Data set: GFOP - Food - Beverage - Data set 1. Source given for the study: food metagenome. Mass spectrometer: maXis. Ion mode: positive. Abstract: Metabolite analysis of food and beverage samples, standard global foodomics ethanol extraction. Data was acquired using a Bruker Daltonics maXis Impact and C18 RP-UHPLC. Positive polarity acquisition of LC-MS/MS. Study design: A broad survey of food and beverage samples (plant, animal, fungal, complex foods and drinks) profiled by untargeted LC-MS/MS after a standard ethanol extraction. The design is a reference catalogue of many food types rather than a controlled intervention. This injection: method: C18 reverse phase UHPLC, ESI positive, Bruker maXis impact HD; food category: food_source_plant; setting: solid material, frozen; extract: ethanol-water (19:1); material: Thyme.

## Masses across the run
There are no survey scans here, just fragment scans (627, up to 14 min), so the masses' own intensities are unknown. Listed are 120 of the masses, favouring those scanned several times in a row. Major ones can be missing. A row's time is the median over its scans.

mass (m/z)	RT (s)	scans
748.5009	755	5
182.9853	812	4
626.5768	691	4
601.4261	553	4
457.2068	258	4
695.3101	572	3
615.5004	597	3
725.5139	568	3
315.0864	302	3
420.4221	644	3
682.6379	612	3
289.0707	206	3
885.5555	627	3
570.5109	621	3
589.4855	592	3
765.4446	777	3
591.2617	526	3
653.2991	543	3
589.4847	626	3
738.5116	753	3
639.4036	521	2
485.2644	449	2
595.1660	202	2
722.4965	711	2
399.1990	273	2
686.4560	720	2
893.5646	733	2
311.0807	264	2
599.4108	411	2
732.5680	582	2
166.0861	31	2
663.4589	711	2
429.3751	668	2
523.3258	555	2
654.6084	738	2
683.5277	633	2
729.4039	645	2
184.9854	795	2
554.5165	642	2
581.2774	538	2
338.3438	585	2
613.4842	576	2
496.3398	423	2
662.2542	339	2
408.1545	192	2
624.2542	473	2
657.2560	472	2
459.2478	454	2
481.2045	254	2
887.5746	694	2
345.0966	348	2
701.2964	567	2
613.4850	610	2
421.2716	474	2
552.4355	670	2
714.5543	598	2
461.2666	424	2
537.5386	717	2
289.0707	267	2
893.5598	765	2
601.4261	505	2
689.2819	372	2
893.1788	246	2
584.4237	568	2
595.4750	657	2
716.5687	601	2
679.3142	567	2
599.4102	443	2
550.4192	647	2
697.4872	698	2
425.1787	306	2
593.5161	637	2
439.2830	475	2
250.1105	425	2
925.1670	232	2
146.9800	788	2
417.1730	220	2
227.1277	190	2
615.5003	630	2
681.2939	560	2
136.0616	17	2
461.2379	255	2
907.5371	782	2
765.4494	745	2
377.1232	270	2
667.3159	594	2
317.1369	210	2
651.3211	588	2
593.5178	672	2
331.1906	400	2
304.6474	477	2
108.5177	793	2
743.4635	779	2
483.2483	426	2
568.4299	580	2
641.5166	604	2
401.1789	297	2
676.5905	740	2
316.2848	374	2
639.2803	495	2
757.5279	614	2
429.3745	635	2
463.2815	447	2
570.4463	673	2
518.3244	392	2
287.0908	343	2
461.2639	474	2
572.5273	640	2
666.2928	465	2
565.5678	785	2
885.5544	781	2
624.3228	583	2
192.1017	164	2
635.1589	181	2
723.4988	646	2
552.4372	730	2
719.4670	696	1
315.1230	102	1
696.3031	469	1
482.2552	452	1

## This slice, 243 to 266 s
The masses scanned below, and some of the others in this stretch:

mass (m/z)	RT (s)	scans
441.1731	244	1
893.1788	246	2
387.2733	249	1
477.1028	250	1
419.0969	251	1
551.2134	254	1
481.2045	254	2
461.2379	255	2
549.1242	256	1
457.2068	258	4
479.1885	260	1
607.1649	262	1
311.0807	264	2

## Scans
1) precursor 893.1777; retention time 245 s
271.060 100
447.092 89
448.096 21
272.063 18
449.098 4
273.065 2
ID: Composition C42H37O22+; not identified further.
Fragment ions: 447.092 = C21H19O11+; 271.060 = C15H11O5+

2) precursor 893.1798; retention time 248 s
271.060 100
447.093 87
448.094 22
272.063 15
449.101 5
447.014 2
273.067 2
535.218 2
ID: Composition C42H37O22+; not identified further.
Fragment ions: 449.101 = C28H17O6+; 447.093 = C21H19O11+; 271.060 = C15H11O5+

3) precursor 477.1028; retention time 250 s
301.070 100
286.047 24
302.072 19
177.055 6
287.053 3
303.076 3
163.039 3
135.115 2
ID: Tentatively Chrysoeriol glucuronide, COc1cc(-c2cc(=O)c3c(O)cc(OC4OC(C(=O)O)C(O)C(O)C4O)cc3o2)ccc1O or a related isomer (C22H20O12, [M+H]+). Class: Flavonoids.
Fragment ions: 301.070 = C16H13O6+; 286.047 = C15H10O6+•; 177.055 = C10H9O3+
Candidates for C22H20O12 [M+H]+, with the chance of each: 0.26 Chrysoeriol glucuronide, COc1cc(-c2cc(=O)c3c(O)cc(OC4OC(C(=O)O)C(O)C(O)C4O)cc3o2)ccc1O; 0.17 Diosmetin 7-glucuronide, COc1ccc(-c2cc(=O)c3c(O)cc(OC4OC(C(=O)O)C(O)C(O)C4O)cc3o2)cc1O; 0.57 none of these

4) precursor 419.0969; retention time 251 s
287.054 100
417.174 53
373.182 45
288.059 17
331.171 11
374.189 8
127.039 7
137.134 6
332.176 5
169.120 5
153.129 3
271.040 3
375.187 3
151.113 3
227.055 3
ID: Composition C20H19O10+; not identified further. A better scan would help confirm this. Much of the strong signal is not assigned to this ion.

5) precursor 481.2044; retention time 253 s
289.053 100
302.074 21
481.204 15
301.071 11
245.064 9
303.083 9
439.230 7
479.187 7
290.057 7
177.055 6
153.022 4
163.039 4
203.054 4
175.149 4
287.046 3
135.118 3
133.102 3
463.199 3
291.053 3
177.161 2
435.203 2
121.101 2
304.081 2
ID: C22H34NaO10+; most likely C22H34O10 as [M+Na]+. No structure assigned. A better scan would help confirm this.
Fragment ions: 481.204 = C22H34NaO10+ (precursor); 303.083 = C14H16NaO6+; 289.053 = C9H14NaO9+; 245.064 = C8H14NaO7+; 177.055 = C10H9O3+

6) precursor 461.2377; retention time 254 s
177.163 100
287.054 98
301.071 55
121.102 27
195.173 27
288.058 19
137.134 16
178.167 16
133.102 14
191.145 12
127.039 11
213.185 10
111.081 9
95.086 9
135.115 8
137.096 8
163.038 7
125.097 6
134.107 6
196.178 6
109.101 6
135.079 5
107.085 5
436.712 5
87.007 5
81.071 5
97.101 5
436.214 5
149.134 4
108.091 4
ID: Best ion formula, uncertain: C22H37O10+. This ion alone may not settle the call.

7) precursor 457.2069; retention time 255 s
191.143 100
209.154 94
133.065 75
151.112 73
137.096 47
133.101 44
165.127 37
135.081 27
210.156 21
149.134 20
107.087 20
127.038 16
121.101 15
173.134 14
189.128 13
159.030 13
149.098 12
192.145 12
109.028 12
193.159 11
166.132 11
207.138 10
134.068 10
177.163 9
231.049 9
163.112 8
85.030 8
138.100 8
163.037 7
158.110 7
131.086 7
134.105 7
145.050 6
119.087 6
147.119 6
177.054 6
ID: C22H33O10+; most likely C22H32O10 as [M+H]+. No structure assigned. A better scan would help confirm this.
Fragment ions: 209.154 = C13H21O2+; 207.138 = C13H19O2+; 193.159 = C13H21O+; 191.143 = C13H19O+; 189.128 = C13H17O+; 177.054 = C10H9O3+; 165.127 = C11H17O+; 163.112 = C11H15O+; 159.030 = C6H7O5+; 151.112 = C10H15O+; 145.050 = C6H9O4+; 137.096 = C9H13O+; 135.081 = C9H11O+; 133.101 = C10H13+; 133.065 = C9H9O+; 131.086 = C10H11+; 121.101 = C9H13+; 119.087 = C9H11+; 109.028 = C6H5O2+
Candidates for C22H32O10 [M+H]+, with the chance of each: 0.14 CC1=CC(=O)CC(C)(C)C1C=CC(C)OC1OC(COC(=O)CC(=O)O)C(O)C(O)C1O (in silico); 0.86 none of these

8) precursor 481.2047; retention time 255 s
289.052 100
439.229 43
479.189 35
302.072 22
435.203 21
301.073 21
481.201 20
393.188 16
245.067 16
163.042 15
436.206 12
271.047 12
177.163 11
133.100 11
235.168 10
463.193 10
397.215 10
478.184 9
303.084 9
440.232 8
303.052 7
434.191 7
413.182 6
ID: Composition C22H34NaO10+; not identified further. A better scan would help confirm this.

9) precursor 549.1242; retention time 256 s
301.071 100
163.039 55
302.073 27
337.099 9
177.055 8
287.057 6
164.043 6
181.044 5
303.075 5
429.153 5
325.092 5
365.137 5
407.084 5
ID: Likely Chrysoeriol 7-O-(6''-malonyl-glucoside), COc1cc(-c2cc(=O)c3c(O)cc(OC4OC(COC(=O)CC(=O)O)C(O)C(O)C4O)cc3o2)ccc1O or a close isomer (C25H24O14, [M+H]+).
Fragment ions: 407.084 = C15H19O13+; 365.137 = C22H21O5+; 325.092 = C15H17O8+; 301.071 = C16H13O6+; 177.055 = C10H9O3+; 163.039 = C9H7O3+
Candidates for C25H24O14 [M+H]+, with the chance of each: 0.07 Chrysoeriol 7-O-(6''-malonyl-glucoside), COc1cc(-c2cc(=O)c3c(O)cc(OC4OC(COC(=O)CC(=O)O)C(O)C(O)C4O)cc3o2)ccc1O; 0.06 COc1c(OC2OC(COC(=O)CC(=O)O)C(O)C(O)C2O)cc2oc(-c3ccc(O)cc3)cc(=O)c2c1O; 0.03 COc1c(OC2OC(COC(=O)CC(=O)O)C(O)C(O)C2O)cc2occ(-c3ccc(O)cc3)c(=O)c2c1O; 0.84 none of these

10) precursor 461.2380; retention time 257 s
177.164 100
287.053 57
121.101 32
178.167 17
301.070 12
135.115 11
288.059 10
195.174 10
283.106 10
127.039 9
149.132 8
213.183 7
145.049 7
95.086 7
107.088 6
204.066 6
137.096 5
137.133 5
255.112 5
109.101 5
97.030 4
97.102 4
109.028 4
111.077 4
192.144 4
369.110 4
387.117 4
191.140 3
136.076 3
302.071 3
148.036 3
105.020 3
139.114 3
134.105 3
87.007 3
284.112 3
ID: Fragments with one fitting formula: 149.132 C11H17+, 137.133 C10H17+, 127.039 C6H7O3+, 121.101 C9H13+, 109.101 C8H13+, 95.086 C7H11+.

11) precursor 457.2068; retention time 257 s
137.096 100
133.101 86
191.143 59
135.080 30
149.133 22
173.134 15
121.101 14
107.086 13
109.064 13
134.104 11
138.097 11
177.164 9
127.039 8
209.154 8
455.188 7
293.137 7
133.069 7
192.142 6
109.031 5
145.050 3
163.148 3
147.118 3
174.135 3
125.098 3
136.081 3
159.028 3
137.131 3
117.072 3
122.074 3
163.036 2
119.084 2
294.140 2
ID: C22H33O10+; most likely C22H32O10 as [M+H]+. No structure assigned. Class: Fatty Acyls.
Fragment ions: 293.137 = C16H21O5+; 209.154 = C13H21O2+; 191.143 = C13H19O+; 177.164 = C13H21+; 173.134 = C13H17+; 149.133 = C11H17+; 137.096 = C9H13O+; 135.080 = C9H11O+; 133.101 = C10H13+; 127.039 = C6H7O3+; 121.101 = C9H13+; 107.086 = C8H11+
Candidates for C22H32O10 [M+H]+, with the chance of each: 0.21 CC1=CC(=O)CC(C)(C)C1C=CC(C)OC1OC(COC(=O)CC(=O)O)C(O)C(O)C1O (in silico); 0.79 none of these

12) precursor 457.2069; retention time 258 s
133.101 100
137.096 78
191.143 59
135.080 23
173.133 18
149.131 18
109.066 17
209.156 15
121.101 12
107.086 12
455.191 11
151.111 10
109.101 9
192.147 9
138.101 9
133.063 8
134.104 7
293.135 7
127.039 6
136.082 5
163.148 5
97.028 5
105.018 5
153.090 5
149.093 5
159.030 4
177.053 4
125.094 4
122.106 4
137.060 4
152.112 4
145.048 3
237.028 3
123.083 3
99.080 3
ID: C22H33O10+; most likely C22H32O10 as [M+H]+. No structure assigned. Class: Fatty Acyls.
Fragment ions: 191.143 = C13H19O+; 173.133 = C13H17+; 163.148 = C12H19+; 159.030 = C6H7O5+; 151.111 = C10H15O+; 137.096 = C9H13O+; 135.080 = C9H11O+; 133.101 = C10H13+; 127.039 = C6H7O3+; 121.101 = C9H13+; 109.101 = C8H13+; 109.066 = C7H9O+; 107.086 = C8H11+; 105.018 = C3H5O4+; 97.028 = C5H5O2+
Candidates for C22H32O10 [M+H]+, with the chance of each: 0.19 CC1=CC(=O)CC(C)(C)C1C=CC(C)OC1OC(COC(=O)CC(=O)O)C(O)C(O)C1O (in silico); 0.81 none of these

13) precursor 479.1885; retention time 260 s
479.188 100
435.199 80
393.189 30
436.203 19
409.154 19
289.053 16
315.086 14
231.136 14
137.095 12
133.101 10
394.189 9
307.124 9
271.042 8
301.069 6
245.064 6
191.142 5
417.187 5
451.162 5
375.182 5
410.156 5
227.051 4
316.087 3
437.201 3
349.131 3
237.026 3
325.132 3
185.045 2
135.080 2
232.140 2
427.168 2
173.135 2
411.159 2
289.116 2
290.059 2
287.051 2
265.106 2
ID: Elutes with scan 7, and together they fit one molecule, C22H32O10, as [M+H]+ there and [M+Na]+ here. That would make the ion C22H32NaO10+.
Fragment ions: 479.188 = C22H32NaO10+ (precursor); 435.199 = C21H32NaO8+ (CO2 lost); 417.187 = C21H30NaO7+ (CH2O3 lost); 393.189 = C19H30NaO7+ (C3H2O3 lost); 375.182 = C21H27O6+; 301.069 = C14H14NaO6+; 289.053 = C9H14NaO9+; 271.042 = C9H12NaO8+; 245.064 = C8H14NaO7+; 231.136 = C13H20NaO2+; 191.142 = C13H19O+; 137.095 = C9H13O+; 133.101 = C10H13+
Candidates for C22H32O10 [M+Na]+, with the chance of each: 0.19 CC1=CC(=O)CC(C)(C)C1C=CC(C)OC1OC(COC(=O)CC(=O)O)C(O)C(O)C1O (in silico); 0.81 none of these

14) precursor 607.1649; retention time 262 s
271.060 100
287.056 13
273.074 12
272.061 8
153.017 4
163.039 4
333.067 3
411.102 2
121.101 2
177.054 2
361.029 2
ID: C28H31O15+; most likely C28H30O15 as [M+H]+. No structure assigned. Class: Flavonoids.
Fragment ions: 287.056 = C15H11O6+; 271.060 = C15H11O5+
Candidates for C28H30O15 [M+H]+, with the chance of each: 0.10 6''-Acetylapiin, CC(=O)OCC1OC(Oc2cc(O)c3c(=O)cc(-c4ccc(O)cc4)oc3c2)C(OC2OCC(O)(CO)C2O)C(O)C1O; 0.90 none of these

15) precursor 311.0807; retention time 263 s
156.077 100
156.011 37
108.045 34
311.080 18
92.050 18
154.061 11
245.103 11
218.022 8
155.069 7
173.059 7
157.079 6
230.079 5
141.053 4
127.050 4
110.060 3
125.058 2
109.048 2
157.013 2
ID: [M+H]+ of C12H14N4O4S, probably Sulfadimethoxine, COc1cc(NS(=O)(=O)c2ccc(N)cc2)nc(OC)n1. Class: Benzene and substituted derivatives.
Fragment ions: 311.080 = C12H15N4O4S+ (precursor); 245.103 = C12H13N4O2+ (H2O2S lost); 156.077 = C6H10N3O2+ (*Nc1cc(OC)nc(OC)n1); 156.011 = C6H6NO2S+ (*S(=O)(=O)c1ccc(N)cc1); 154.061 = C6H8N3O2+ (*Nc1cc(OC)nc(OC)n1); 108.045 = C6H6NO+; 92.050 = C6H6N+ (*c1ccc(N)cc1)
Candidates for C12H14N4O4S [M+H]+, with the chance of each: 0.79 Sulfadimethoxine, COc1cc(NS(=O)(=O)c2ccc(N)cc2)nc(OC)n1; 0.09 sulphamoprine, COc1cc(OC)nc(NS(=O)(=O)c2ccc(N)cc2)n1; 0.05 Sulfadoxine, COc1ncnc(NS(=O)(=O)c2ccc(N)cc2)c1OC; 0.07 none of these

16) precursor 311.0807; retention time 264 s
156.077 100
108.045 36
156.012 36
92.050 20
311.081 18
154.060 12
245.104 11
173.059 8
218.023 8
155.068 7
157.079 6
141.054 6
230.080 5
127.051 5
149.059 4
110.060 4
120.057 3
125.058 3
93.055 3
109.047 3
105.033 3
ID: [M+H]+ of C12H14N4O4S, probably Sulfadimethoxine, COc1cc(NS(=O)(=O)c2ccc(N)cc2)nc(OC)n1. Class: Benzene and substituted derivatives.
Fragment ions: 311.081 = C12H15N4O4S+ (precursor); 245.104 = C12H13N4O2+ (H2O2S lost); 218.023 = C6H8N3O4S+ (*S(=O)(=O)Nc1cc(OC)nc(OC)n1); 156.077 = C6H10N3O2+ (*Nc1cc(OC)nc(OC)n1); 156.012 = C6H6NO2S+ (*S(=O)(=O)c1ccc(N)cc1); 149.059 = C9H9O2+; 141.054 = C7H9O3+; 127.051 = C5H7N2O2+; 108.045 = C6H6NO+; 92.050 = C6H6N+ (*c1ccc(N)cc1)
Candidates for C12H14N4O4S [M+H]+, with the chance of each: 0.78 Sulfadimethoxine, COc1cc(NS(=O)(=O)c2ccc(N)cc2)nc(OC)n1; 0.09 sulphamoprine, COc1cc(OC)nc(NS(=O)(=O)c2ccc(N)cc2)n1; 0.05 Sulfadoxine, COc1ncnc(NS(=O)(=O)c2ccc(N)cc2)c1OC; 0.08 none of these

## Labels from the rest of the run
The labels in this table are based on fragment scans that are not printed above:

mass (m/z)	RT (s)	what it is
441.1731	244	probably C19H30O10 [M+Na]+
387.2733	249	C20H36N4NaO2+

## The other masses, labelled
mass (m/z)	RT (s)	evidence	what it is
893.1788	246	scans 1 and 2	C42H37O22+
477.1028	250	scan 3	tentatively Chrysoeriol glucuronide or an isomer, C22H20O12 [M+H]+
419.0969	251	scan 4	probably C20H19O10+ (the spectrum may be mixed)
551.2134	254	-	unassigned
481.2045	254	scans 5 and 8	probably C22H34O10 [M+Na]+
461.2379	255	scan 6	tentatively C22H37O10+
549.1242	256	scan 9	likely Chrysoeriol 7-O-(6''-malonyl-glucoside) or an isomer, C25H24O14 [M+H]+
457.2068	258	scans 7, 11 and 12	probably C22H32O10 [M+H]+
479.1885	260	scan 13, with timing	probably [M+Na]+ of the molecule that gives 457.2068 (C22H32O10)
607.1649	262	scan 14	probably C28H30O15 [M+H]+
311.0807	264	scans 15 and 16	likely Sulfadimethoxine, C12H14N4O4S [M+H]+, often an added standard

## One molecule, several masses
- At 258 s, 2 masses probably come from one molecule, C22H32O10: 457.2068 [M+H]+ and 479.1885 [M+Na]+.